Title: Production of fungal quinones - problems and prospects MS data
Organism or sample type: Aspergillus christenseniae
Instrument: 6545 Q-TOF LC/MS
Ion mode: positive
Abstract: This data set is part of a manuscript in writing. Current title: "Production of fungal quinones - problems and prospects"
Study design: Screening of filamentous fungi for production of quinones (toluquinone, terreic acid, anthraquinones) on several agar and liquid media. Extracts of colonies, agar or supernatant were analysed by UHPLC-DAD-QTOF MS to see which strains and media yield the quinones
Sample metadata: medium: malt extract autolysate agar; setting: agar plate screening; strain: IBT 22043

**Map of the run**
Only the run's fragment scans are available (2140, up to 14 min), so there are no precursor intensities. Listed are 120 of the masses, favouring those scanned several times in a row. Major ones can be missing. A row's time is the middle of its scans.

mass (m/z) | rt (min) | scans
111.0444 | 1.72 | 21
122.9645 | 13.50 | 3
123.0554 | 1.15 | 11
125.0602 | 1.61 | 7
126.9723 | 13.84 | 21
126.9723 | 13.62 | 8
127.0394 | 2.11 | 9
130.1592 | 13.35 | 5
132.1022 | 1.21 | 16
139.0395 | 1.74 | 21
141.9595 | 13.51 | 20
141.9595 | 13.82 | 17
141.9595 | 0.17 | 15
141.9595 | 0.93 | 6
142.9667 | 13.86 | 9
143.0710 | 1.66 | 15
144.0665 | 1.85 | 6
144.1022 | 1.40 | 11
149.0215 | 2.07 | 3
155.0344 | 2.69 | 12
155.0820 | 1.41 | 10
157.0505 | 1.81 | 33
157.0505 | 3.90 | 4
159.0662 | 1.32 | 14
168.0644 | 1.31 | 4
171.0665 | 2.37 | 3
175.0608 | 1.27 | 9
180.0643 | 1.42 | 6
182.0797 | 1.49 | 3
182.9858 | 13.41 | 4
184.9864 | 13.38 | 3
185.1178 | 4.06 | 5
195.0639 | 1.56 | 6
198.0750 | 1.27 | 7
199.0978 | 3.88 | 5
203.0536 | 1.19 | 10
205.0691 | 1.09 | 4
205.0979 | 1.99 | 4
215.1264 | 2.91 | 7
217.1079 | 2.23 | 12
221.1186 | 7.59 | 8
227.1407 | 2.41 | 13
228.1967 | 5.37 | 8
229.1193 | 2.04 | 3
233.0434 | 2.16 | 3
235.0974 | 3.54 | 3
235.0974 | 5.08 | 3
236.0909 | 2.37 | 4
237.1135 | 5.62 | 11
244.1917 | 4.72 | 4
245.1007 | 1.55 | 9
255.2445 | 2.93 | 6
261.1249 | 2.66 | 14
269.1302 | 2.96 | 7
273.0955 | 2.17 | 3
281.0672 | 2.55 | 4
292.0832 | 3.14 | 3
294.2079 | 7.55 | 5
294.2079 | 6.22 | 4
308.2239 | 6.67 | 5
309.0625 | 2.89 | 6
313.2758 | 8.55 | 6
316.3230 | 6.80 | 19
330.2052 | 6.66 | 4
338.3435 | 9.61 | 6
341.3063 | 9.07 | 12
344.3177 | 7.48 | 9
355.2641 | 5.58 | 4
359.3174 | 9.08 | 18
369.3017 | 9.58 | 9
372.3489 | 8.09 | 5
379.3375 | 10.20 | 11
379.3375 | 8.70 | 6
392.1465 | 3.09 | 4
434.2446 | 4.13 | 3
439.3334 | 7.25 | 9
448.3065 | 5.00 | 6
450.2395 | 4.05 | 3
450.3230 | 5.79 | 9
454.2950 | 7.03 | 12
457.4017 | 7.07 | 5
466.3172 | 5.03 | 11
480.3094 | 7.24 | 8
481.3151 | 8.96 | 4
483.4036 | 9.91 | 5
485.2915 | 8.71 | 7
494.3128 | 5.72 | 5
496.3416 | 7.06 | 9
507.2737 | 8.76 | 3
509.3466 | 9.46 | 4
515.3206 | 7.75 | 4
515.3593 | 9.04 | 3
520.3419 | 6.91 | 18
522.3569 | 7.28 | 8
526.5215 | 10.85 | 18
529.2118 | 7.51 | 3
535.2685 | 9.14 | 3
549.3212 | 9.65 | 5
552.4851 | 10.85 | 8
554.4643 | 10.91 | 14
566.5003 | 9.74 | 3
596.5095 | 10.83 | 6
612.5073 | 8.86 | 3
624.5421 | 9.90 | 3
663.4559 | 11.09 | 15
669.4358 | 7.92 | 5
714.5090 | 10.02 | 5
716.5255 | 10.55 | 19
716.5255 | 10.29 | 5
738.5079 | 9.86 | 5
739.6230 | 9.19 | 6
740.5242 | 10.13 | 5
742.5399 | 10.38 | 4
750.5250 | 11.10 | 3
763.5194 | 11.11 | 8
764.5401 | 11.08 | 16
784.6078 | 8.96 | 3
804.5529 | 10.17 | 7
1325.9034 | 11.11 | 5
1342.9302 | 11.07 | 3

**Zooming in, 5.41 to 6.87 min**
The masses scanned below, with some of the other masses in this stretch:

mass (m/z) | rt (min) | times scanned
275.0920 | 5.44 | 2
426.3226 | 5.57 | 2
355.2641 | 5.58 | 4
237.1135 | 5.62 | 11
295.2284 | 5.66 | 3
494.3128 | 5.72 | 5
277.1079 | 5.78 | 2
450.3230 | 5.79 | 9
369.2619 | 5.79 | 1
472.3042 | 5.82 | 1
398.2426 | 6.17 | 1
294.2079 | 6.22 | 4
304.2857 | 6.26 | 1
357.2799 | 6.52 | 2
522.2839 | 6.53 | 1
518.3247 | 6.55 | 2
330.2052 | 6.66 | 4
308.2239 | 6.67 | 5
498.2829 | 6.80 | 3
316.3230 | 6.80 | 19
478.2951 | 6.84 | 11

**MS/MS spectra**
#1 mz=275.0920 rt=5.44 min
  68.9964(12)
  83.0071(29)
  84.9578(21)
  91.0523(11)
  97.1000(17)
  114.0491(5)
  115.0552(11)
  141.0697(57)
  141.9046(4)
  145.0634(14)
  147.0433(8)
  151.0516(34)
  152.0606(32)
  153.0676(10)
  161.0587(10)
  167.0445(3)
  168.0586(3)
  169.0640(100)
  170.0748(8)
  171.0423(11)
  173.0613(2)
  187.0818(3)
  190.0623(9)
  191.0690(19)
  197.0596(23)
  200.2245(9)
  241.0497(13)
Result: Composition C15H15O5+; not identified further.
Assigned peaks:
  m/z 68.9964 C3HO2+
  m/z 141.0697 C11H9+
  m/z 145.0634 C10H9O+
  m/z 147.0433 C9H7O2+
  m/z 152.0606 C12H8+•
  m/z 161.0587 C10H9O2+
  m/z 169.0640 C12H9O+
  m/z 171.0423 C11H7O2+
  m/z 191.0690 C11H11O3+

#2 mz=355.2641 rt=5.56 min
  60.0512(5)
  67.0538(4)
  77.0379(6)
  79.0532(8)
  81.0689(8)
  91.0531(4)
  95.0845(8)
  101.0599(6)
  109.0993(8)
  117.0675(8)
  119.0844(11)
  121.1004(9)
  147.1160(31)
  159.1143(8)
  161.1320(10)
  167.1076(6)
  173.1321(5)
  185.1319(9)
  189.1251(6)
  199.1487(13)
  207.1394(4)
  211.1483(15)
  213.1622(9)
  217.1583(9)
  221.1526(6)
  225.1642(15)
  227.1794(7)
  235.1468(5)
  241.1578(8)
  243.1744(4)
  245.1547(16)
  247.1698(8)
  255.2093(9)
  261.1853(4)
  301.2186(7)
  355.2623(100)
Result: Composition C24H35O2+; not identified further.
Assigned peaks:
  m/z 67.0538 C5H7+
  m/z 77.0379 C6H5+
  m/z 79.0532 C6H7+
  m/z 81.0689 C6H9+
  m/z 91.0531 C7H7+
  m/z 95.0845 C7H11+
  m/z 101.0599 C5H9O2+
  m/z 119.0844 C9H11+
  m/z 121.1004 C9H13+
  m/z 147.1160 C11H15+
  m/z 161.1320 C12H17+
  m/z 173.1321 C13H17+
  m/z 185.1319 C14H17+
  m/z 213.1622 C16H21+
  m/z 217.1583 C15H21O+
  m/z 221.1526 C14H21O2+
  m/z 241.1578 C17H21O+
  m/z 255.2093 C19H27+
  m/z 355.2623 precursor

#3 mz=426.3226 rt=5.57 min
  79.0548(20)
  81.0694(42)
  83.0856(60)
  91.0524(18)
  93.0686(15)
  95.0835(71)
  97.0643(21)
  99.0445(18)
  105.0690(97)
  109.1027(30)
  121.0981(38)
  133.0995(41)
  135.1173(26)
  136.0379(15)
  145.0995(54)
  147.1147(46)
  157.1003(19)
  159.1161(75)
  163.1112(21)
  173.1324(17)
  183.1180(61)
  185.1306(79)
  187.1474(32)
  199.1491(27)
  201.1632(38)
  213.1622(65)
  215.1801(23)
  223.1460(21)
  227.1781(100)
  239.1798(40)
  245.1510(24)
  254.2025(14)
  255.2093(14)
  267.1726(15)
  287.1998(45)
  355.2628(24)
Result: [M+NH4]+ of C24H40O5; a weak lead is cholic acid, CC(CCC(=O)O)C1CCC2C3C(O)CC4CC(O)CCC4(C)C3CC(O)C12C or something close to it. Likely class: Steroids and steroid derivatives.
Chance of each structure for C24H40O5 [M+NH4]+:
  26% cholic acid, CC(CCC(=O)O)C1CCC2C3C(O)CC4CC(O)CCC4(C)C3CC(O)C12C
  15% COC(=O)CCC(C)C1CCC2C3C(O)CC4CC(O)CCC4(C)C3CCC12O
  7% CC(CCC(=O)O)C1(O)CCC2C3C(O)CC4CC(O)CCC4(C)C3CCC21C
  52% not listed
Assigned peaks:
  m/z 81.0694 C6H9+
  m/z 83.0856 C6H11+
  m/z 93.0686 C7H9+
  m/z 97.0643 C6H9O+
  m/z 105.0690 C8H9+
  m/z 133.0995 C10H13+
  m/z 145.0995 C11H13+
  m/z 157.1003 C12H13+
  m/z 159.1161 C12H15+
  m/z 163.1112 C11H15O+
  m/z 173.1324 C13H17+
  m/z 185.1306 C14H17+
  m/z 187.1474 C14H19+
  m/z 201.1632 C15H21+
  m/z 213.1622 C16H21+
  m/z 223.1460 C17H19+
  m/z 227.1781 C17H23+
  m/z 355.2628 C24H35O2+

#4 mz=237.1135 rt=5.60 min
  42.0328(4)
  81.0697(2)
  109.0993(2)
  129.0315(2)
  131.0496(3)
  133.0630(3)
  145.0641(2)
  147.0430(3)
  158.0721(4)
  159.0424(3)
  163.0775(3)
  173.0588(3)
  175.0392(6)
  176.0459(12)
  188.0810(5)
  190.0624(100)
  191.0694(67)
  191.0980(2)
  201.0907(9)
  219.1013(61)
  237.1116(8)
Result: Likely formula C13H16O4 ([M+H]+, ion C13H17O4+).
Assigned peaks:
  m/z 176.0459 C10H8O3+•
  m/z 191.0694 C11H11O3+
  m/z 201.0907 C13H13O2+
  m/z 219.1013 C13H15O3+
  m/z 237.1116 precursor

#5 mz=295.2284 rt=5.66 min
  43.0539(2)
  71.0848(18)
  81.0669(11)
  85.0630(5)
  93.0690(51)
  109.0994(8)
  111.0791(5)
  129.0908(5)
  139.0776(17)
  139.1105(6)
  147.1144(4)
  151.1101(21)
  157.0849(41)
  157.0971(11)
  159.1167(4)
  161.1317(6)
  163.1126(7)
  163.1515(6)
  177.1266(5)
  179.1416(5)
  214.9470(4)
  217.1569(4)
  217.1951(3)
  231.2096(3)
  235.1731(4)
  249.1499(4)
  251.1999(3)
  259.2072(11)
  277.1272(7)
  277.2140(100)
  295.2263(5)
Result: Composition C18H31O3+; not identified further.
Assigned peaks:
  m/z 71.0848 C5H11+
  m/z 93.0690 C7H9+
  m/z 111.0791 C7H11O+
  m/z 129.0908 C7H13O2+
  m/z 139.1105 C9H15O+
  m/z 151.1101 C10H15O+
  m/z 157.0849 C8H13O3+
  m/z 161.1317 C12H17+
  m/z 177.1266 C12H17O+
  m/z 179.1416 C12H19O+
  m/z 217.1569 C15H21O+
  m/z 277.2140 C18H29O2+
  m/z 295.2263 precursor

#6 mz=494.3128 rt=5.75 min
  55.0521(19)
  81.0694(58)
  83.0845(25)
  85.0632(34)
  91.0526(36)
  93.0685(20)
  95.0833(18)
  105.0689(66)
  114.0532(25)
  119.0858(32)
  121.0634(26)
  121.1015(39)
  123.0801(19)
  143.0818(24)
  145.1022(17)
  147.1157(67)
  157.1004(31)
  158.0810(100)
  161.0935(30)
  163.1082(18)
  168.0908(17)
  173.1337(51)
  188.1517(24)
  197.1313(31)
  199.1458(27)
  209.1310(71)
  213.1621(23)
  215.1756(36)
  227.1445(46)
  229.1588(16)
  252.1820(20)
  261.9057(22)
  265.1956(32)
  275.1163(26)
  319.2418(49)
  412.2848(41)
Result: Ion formula probably C27H44NO7+.

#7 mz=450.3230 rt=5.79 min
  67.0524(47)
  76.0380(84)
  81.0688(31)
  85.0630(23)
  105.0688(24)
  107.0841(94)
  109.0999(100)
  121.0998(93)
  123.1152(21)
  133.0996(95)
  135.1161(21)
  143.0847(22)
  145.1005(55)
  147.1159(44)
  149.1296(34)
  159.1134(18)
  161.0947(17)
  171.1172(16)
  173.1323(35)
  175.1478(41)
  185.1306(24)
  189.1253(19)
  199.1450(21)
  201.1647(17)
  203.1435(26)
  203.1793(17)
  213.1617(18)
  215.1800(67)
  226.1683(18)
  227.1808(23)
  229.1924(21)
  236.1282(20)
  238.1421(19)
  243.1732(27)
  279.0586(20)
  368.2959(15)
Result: [M+H]+ of C26H43NO5. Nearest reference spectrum Glycoursodeoxycholic acid, CC(CCC(=O)NCC(=O)O)C1CCC2C3C(O)CC4CC(O)CCC4(C)C3CCC12C; the fit is partial, so an isomer is as likely. Could also be glycodeoxycholic acid (CC(CCC(=O)NCC(=O)O)C1CCC2C3CCC4CC(O)CCC4(C)C3CC(O)C12C).
Assigned peaks:
  m/z 76.0380 C2H6NO2+
  m/z 81.0688 C6H9+
  m/z 105.0688 C8H9+
  m/z 107.0841 C8H11+
  m/z 109.0999 C8H13+
  m/z 121.0998 C9H13+
  m/z 133.0996 C10H13+
  m/z 135.1161 C10H15+
  m/z 143.0847 C11H11+
  m/z 145.1005 C11H13+
  m/z 147.1159 C11H15+
  m/z 173.1323 C13H17+
  m/z 175.1478 C13H19+
  m/z 185.1306 C14H17+
  m/z 213.1617 C16H21+

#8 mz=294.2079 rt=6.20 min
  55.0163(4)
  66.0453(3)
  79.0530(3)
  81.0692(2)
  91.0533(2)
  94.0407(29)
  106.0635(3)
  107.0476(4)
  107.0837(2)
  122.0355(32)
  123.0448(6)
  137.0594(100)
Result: Composition C17H28NO3+; not identified further.
Assigned peaks:
  m/z 94.0407 C6H6O+•
  m/z 107.0476 C7H7O+
  m/z 122.0355 C7H6O2+•
  m/z 137.0594 C8H9O2+

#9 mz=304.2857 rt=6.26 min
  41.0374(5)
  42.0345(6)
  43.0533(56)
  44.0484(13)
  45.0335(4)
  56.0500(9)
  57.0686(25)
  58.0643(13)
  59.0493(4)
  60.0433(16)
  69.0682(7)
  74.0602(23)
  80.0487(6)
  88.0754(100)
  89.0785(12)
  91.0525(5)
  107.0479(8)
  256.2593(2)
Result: Composition C17H38NO3+; not identified further. Likely class: Organonitrogen compounds.
Chance of each structure:
  18% dodecyl-bis(2-hydroxyethyl)-(hydroxymethyl)azanium, CCCCCCCCCCCC[N+](CO)(CCO)CCO as [M]+
  5% N,N-bis(2-hydroxyethyl)tridecan-1-amine oxide, CCCCCCCCCCCCC[N+]([O-])(CCO)CCO as [M+H]+
  4% CCCCCCCCCCCCO[N+](C)(CCO)CCO as [M]+ (in silico)
  73% not listed
Assigned peaks:
  m/z 41.0374 C3H5+
  m/z 42.0345 C2H4N+
  m/z 43.0533 C3H7+
  m/z 44.0484 C2H6N+
  m/z 45.0335 C2H5O+
  m/z 56.0500 C3H6N+
  m/z 57.0686 C4H9+
  m/z 58.0643 C3H8N+
  m/z 60.0433 C2H6NO+
  m/z 74.0602 C3H8NO+
  m/z 80.0487 C5H6N+
  m/z 88.0754 C4H10NO+

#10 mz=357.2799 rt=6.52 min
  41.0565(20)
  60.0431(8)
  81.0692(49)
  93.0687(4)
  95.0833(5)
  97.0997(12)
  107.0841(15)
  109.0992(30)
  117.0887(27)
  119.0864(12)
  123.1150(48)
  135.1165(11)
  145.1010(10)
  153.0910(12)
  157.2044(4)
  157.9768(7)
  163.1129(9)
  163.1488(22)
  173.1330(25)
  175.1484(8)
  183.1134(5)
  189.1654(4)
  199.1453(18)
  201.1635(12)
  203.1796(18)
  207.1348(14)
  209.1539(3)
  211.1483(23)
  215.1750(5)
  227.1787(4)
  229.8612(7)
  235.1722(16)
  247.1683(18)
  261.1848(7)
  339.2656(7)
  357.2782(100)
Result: Ion formula probably C24H37O2+.

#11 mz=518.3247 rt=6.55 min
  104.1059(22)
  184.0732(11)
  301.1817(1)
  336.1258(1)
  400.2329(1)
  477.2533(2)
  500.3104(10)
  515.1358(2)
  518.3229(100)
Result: Level 3: LPC 18:3 | C26H48NO7P | [M+H]+.
Assigned peaks:
  m/z 104.1059 C5H14NO+
  m/z 184.0732 C5H15NO4P+
  m/z 500.3104 C26H47NO6P+
  m/z 518.3229 precursor

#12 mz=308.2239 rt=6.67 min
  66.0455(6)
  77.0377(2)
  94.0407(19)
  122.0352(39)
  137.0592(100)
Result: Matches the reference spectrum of Dihydrocapsaicin. Formula C18H29NO3, ion [M+H]+, structure C(CCCC(=O)NCc1ccc(O)c(OC)c1)CCC(C)C. Ambiguous: n-vanillyldecanamide (CCCCCCCCCC(=O)NCc1ccc(O)c(OC)c1) fits too.
Assigned peaks:
  m/z 77.0377 C6H5+
  m/z 94.0407 C6H6O+•
  m/z 122.0352 C7H6O2+•
  m/z 137.0592 C8H9O2+

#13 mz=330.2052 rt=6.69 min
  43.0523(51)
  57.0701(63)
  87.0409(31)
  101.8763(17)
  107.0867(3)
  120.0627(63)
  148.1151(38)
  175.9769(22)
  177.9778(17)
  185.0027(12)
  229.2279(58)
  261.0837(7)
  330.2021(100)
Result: Appears at about the same time as scan 12, and the two masses fit one molecule, C18H29NO3, as [M+H]+ there and [M+Na]+ here. So this ion is probably C18H29NNaO3+.

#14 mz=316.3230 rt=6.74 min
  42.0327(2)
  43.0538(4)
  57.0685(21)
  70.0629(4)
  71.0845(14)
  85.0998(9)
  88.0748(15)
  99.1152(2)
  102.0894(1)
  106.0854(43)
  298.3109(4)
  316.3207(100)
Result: Composition C19H42NO2+; not identified further.
Assigned peaks:
  m/z 43.0538 C3H7+
  m/z 71.0845 C5H11+
  m/z 85.0998 C6H13+
  m/z 316.3207 precursor

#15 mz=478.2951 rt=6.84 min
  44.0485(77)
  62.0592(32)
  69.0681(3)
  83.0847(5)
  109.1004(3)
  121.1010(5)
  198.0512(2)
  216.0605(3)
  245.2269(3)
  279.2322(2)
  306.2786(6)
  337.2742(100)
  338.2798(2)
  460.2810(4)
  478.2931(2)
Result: LPE 18:2, C23H44NO7P, [M+H]+; lysophosphatidylethanolamine by its class-specific fragments.
Assigned peaks:
  m/z 44.0485 C2H6N+
  m/z 62.0592 C2H8NO+
  m/z 83.0847 C6H11+
  m/z 121.1010 C9H13+
  m/z 306.2786 C20H36NO+
  m/z 478.2931 precursor

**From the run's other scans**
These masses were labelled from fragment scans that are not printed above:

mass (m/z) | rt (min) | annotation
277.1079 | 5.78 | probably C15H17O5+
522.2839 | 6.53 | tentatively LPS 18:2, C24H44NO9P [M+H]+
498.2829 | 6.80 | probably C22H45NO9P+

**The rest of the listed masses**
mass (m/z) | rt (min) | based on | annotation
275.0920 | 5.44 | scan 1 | C15H15O5+
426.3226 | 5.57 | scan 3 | tentatively cholic acid or an isomer, C24H40O5 [M+NH4]+
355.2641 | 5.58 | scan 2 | C24H35O2+
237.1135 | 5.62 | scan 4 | probably C13H16O4 [M+H]+
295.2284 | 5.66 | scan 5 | C18H31O3+
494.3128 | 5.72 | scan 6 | tentatively C27H44NO7+
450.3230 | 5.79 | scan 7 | tentatively Glycoursodeoxycholic acid or an isomer, C26H43NO5 [M+H]+
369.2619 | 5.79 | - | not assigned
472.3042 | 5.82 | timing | probably [M+Na]+ of the molecule that gives 450.3230 (tentatively Glycoursodeoxycholic acid or an isomer)
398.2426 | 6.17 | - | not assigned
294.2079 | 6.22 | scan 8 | C17H28NO3+
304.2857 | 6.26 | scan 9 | C17H38NO3+
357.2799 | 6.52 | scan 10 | tentatively C24H37O2+
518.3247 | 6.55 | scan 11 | LPC 18:3, C26H48NO7P [M+H]+
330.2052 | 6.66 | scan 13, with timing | probably [M+Na]+ of the molecule that gives 308.2239 (putatively Dihydrocapsaicin or an isomer)
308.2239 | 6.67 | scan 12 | putatively Dihydrocapsaicin or an isomer, C18H29NO3 [M+H]+
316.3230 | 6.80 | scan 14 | C19H42NO2+
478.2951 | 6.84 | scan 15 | LPE 18:2, C23H44NO7P [M+H]+

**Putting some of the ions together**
- At 5.79 min, 2 masses probably come from one molecule, tentatively Glycoursodeoxycholic acid or an isomer (C26H43NO5): 450.3230 [M+H]+ and 472.3042 [M+Na]+.
- At 6.67 min, 2 masses probably come from one molecule, putatively Dihydrocapsaicin or an isomer (C18H29NO3): 308.2239 [M+H]+ and 330.2052 [M+Na]+.